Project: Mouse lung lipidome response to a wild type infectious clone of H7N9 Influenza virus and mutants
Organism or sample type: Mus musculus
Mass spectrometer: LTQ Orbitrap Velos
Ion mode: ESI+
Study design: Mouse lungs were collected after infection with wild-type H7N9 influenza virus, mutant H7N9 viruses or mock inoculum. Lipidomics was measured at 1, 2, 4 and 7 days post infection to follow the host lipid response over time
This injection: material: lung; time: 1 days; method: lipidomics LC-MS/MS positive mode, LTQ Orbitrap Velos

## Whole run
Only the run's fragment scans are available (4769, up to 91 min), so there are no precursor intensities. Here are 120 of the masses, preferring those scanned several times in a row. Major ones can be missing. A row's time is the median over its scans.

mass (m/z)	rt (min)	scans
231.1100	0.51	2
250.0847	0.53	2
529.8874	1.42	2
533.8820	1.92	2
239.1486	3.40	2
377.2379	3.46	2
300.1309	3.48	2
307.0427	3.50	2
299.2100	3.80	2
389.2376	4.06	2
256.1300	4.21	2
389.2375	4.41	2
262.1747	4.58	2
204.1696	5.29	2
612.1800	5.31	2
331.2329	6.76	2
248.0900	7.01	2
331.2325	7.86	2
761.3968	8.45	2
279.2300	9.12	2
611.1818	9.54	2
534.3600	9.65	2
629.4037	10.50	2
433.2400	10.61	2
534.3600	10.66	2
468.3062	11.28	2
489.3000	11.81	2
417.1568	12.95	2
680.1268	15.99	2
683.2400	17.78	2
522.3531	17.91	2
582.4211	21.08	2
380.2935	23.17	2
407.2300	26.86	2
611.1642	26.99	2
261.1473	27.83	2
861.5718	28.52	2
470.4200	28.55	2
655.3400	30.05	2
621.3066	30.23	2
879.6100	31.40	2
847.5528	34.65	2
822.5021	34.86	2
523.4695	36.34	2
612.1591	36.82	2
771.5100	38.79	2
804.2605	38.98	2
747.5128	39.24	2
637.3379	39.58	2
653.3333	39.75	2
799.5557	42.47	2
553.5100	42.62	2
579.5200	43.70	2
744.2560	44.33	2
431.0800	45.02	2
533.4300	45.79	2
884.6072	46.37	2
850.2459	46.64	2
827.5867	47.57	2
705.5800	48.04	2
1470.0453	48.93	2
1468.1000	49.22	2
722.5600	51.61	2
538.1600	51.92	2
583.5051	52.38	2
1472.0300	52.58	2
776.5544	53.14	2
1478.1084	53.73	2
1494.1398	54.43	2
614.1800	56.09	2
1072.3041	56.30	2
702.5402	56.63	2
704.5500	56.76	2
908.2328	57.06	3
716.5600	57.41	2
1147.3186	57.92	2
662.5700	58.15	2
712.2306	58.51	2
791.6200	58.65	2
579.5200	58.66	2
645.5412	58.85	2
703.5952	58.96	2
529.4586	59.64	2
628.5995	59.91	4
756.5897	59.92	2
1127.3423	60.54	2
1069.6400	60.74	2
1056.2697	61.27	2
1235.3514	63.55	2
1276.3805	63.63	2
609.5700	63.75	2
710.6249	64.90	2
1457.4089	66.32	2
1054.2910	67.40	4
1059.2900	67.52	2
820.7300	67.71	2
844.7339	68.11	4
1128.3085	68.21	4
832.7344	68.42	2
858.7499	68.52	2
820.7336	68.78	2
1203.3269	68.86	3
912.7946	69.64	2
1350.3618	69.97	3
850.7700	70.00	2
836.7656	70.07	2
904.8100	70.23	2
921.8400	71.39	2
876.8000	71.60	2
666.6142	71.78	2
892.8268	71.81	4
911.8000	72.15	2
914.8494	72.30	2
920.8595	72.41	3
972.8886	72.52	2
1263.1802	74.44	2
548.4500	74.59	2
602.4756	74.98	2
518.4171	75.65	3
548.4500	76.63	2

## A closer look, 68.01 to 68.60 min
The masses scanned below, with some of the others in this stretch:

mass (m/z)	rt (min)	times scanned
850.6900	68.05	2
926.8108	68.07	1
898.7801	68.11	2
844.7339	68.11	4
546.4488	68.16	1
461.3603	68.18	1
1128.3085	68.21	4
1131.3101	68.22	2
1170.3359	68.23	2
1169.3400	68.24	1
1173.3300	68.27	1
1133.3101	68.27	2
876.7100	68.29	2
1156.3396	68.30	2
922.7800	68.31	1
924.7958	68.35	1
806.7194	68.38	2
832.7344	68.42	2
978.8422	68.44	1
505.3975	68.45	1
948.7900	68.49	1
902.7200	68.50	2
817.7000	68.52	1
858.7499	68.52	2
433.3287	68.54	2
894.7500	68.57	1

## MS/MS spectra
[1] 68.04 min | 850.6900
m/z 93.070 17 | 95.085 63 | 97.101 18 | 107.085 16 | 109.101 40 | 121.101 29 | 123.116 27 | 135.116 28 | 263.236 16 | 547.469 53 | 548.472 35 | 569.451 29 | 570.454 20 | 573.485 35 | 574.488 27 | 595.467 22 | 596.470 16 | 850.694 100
Tentative composition C53H94NaO6+.

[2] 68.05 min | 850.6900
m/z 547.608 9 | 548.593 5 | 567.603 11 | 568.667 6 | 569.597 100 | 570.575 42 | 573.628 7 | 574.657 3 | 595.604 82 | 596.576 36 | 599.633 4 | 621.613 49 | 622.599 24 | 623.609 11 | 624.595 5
Tentative composition C53H94NaO6+.

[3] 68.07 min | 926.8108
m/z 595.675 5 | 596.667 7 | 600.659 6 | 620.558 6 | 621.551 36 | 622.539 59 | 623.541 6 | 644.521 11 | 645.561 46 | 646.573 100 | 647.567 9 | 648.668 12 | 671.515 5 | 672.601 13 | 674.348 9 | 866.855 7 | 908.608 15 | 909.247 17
Composition C59H108NO6+; not identified further.
Annotated peaks:
672.601 C44H80O4+•
646.573 C41H76NO4+
644.521 C40H70NO5+
622.539 C38H72NO5+
620.558 C39H74NO4+

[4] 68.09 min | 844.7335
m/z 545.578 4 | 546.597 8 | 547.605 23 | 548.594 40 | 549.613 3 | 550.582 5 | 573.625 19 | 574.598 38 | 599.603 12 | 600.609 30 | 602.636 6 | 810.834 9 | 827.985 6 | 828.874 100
Tentative composition C53H98NO6+.

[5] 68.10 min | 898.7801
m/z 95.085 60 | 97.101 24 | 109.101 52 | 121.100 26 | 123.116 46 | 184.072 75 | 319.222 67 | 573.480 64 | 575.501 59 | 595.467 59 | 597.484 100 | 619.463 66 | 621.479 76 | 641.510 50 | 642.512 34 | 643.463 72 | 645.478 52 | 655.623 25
Low-mass fragments fit 123.116 C9H15+, 121.100 C9H13+, 109.101 C8H13+, 97.101 C7H13+, 95.085 C7H11+. No formula scored well. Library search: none.

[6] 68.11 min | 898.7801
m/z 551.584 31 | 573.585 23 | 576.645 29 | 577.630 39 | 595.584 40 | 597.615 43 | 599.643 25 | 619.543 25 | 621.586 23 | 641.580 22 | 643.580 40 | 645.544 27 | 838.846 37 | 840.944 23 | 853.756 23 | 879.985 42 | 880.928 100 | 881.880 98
Tentative composition C57H104NO6+.

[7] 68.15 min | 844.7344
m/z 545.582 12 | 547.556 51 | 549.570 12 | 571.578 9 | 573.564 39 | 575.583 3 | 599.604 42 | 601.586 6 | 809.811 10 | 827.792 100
Tentative composition C53H98NO6+.

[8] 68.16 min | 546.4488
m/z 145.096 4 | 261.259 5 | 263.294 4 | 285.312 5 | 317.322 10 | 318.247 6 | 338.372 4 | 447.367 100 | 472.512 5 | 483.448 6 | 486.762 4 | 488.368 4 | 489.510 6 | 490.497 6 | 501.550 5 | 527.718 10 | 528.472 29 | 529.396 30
Tentative composition C34H60NO4+.
Annotated peaks:
447.367 C28H49NO3+•

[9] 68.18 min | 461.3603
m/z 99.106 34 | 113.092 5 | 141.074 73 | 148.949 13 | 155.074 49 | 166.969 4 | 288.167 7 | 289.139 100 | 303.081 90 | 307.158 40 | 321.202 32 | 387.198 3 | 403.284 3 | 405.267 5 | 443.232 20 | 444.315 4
Composition C29H49O4+; not identified further. This scan alone may not settle the call. Some main peaks are unassigned, so the spectrum may be mixed.

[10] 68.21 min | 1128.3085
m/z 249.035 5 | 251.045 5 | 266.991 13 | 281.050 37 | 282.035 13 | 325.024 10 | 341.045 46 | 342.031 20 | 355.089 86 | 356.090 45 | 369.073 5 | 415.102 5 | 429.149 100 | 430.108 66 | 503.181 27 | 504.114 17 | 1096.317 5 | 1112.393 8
Likely siloxane background ion. This scan alone may not settle the call.

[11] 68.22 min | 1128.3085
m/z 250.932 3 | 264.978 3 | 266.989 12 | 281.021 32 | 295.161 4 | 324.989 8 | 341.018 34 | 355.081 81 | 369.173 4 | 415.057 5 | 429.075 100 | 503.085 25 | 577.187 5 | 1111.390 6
Likely siloxane background ion. This scan alone may not settle the call.

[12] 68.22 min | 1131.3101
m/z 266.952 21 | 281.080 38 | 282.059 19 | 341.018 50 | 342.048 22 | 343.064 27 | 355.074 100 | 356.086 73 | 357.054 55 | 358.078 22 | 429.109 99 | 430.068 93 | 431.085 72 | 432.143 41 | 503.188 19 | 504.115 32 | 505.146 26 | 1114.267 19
Likely siloxane background ion. This scan alone may not settle the call.

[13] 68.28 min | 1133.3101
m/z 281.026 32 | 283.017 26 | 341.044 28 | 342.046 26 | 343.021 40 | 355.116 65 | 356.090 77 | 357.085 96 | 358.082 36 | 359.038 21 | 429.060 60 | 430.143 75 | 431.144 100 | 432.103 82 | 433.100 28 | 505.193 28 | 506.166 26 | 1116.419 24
Likely siloxane background ion. This scan alone may not settle the call.

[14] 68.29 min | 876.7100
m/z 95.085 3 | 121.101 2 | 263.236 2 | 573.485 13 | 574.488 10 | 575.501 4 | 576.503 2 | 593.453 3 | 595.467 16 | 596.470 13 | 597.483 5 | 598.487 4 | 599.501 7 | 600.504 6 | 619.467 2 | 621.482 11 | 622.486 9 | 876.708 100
Tentative composition C55H96NaO6+.

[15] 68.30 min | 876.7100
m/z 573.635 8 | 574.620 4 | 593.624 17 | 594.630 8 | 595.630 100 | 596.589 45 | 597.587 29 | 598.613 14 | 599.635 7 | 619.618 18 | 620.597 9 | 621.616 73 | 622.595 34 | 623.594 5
Tentative composition C55H96NaO6+. What was isolated is the M+1 isotope of that ion.

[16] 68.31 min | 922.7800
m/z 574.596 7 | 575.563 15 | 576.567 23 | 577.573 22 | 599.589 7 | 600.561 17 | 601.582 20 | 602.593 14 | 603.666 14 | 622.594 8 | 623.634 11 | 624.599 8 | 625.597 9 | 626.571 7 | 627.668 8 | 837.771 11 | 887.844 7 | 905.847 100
Tentative composition C59H104NO6+.

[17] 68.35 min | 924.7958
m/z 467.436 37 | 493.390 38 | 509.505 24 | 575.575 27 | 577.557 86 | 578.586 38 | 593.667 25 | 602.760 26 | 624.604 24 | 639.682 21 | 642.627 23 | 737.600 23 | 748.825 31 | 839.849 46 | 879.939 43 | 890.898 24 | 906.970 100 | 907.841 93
Tentative composition C59H106NO6+.

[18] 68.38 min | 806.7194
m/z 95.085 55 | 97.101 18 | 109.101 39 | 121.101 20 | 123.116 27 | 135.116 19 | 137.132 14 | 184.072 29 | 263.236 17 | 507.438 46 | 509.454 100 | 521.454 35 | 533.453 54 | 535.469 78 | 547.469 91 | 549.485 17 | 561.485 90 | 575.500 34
Lipid: TG 47:2 (C50H92O6, [M+NH4]+).
Annotated peaks:
575.500 C37H67O4+
561.485 C36H65O4+
549.485 C35H65O4+
547.469 C35H63O4+
535.469 C34H63O4+
533.453 C34H61O4+
521.454 C33H61O4+
509.454 C32H61O4+
507.438 C32H59O4+
263.236 C18H31O+
137.132 C10H17+
135.116 C10H15+
123.116 C9H15+
121.101 C9H13+
109.101 C8H13+
97.101 C7H13+
95.085 C7H11+

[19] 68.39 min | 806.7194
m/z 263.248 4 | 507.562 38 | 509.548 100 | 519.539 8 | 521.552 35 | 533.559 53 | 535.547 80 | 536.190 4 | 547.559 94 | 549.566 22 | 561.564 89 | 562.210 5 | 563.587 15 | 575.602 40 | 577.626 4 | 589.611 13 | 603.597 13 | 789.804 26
Tentative composition C50H96NO6+. This scan alone may not settle the call.

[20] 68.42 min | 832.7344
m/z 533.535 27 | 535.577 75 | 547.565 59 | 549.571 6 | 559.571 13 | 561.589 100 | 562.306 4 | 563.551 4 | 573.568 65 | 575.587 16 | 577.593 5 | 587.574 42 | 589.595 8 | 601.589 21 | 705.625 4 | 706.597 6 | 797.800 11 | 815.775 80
Tentative composition C52H98NO6+. This scan alone may not settle the call.

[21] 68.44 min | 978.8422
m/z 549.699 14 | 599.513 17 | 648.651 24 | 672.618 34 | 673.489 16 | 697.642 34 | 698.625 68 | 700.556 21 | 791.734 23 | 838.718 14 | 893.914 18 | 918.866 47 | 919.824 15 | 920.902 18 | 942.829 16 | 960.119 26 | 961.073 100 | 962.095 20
Tentative composition C63H112NO6+.

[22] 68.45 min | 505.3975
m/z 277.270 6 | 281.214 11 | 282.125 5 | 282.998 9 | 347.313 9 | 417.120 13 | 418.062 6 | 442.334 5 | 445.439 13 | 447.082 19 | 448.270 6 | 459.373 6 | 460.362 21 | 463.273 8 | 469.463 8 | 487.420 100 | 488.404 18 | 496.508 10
Tentative composition C30H53N2O4+. This scan alone may not settle the call. Some main peaks are unassigned, so the spectrum may be mixed.

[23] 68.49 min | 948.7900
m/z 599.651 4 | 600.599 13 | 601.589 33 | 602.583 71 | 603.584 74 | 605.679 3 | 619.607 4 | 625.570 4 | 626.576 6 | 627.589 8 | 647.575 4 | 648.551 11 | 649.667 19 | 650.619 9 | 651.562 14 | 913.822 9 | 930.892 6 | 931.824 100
Tentative composition C61H104NO6+. What was isolated is the M+2 isotope of that ion.

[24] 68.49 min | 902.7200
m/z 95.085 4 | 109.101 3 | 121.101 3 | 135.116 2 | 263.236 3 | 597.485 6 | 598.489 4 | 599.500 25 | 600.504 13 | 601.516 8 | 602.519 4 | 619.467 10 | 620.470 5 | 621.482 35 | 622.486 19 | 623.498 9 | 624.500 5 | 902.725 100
[M+NH4]+ of TG 55:10, C58H92O6 (rule-based lipid annotation).
Annotated peaks:
902.725 C58H96NO6+ precursor
623.498 C41H67O4+
621.482 C41H65O4+
619.467 C41H63O4+
601.516 C39H69O4+
599.500 C39H67O4+
597.485 C39H65O4+
263.236 C18H31O+
135.116 C10H15+
121.101 C9H13+
109.101 C8H13+
95.085 C7H11+

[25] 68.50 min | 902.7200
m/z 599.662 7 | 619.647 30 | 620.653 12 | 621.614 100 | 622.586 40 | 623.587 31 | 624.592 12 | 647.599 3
Tentative composition C58H96NO6+. This scan alone may not settle the call.
Annotated peaks:
621.614 C41H81O3+

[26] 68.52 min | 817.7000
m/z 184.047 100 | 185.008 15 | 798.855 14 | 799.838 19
Tentative composition C47H96N2O6P+. What was isolated is the M+2 isotope of that ion.

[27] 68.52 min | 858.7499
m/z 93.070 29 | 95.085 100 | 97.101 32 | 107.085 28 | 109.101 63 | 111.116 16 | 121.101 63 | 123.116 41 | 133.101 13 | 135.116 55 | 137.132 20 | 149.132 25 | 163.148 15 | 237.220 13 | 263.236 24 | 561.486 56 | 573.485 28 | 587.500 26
Lipid: TG 51:4 (C54H96O6, [M+NH4]+).
Annotated peaks:
587.500 C38H67O4+
573.485 C37H65O4+
561.486 C36H65O4+
263.236 C18H31O+
237.220 C16H29O+
163.148 C12H19+
149.132 C11H17+
137.132 C10H17+
135.116 C10H15+
133.101 C10H13+
123.116 C9H15+
121.101 C9H13+
111.116 C8H15+
109.101 C8H13+
107.085 C8H11+
97.101 C7H13+
95.085 C7H11+
93.070 C7H9+

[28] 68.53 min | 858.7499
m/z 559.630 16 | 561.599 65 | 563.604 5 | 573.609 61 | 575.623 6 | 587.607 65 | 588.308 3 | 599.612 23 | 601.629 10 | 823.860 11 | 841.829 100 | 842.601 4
Tentative composition C54H100NO6+.

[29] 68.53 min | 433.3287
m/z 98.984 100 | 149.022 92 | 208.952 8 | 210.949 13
Tentative composition C27H45O4+. Some main peaks are unassigned, so the spectrum may be mixed.

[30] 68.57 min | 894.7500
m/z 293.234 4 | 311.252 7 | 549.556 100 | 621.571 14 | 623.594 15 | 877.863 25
Tentative composition C57H100NO6+.
Annotated peaks:
623.594 C40H79O4+
549.556 C37H73O2+

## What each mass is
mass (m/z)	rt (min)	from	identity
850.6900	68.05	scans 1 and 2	perhaps an isotope peak of C53H94NaO6+
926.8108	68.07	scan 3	C59H108NO6+
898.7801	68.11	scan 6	tentatively C57H104NO6+
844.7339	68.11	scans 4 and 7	tentatively C53H98NO6+
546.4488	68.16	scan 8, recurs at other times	tentatively C34H60NO4+ (perhaps background, or a peak's tail)
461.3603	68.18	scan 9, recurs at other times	probably C29H49O4+ (the spectrum may be mixed) (perhaps background, or a peak's tail)
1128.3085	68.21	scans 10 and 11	probably a siloxane background ion
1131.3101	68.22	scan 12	probably a siloxane background ion
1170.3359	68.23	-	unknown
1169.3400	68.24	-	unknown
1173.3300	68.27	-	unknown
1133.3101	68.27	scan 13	probably a siloxane background ion
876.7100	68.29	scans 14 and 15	perhaps an isotope peak of C55H96NaO6+
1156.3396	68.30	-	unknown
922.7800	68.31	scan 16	tentatively C59H104NO6+
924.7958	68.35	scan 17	tentatively C59H106NO6+
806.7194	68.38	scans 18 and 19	TG 47:2, C50H92O6 [M+NH4]+
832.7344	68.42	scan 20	tentatively C52H98NO6+
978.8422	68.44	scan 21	tentatively C63H112NO6+
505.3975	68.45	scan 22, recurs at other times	tentatively C30H53N2O4+ (the spectrum may be mixed) (perhaps background, or a peak's tail)
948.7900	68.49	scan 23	perhaps an isotope peak of C61H104NO6+
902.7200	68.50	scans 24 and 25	TG 55:10, C58H92O6 [M+NH4]+
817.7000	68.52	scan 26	perhaps an isotope peak of C47H96N2O6P+
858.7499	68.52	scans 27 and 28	TG 51:4, C54H96O6 [M+NH4]+
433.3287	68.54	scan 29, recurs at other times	tentatively C27H45O4+ (the spectrum may be mixed) (perhaps background, or a peak's tail)
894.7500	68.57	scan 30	tentatively C57H100NO6+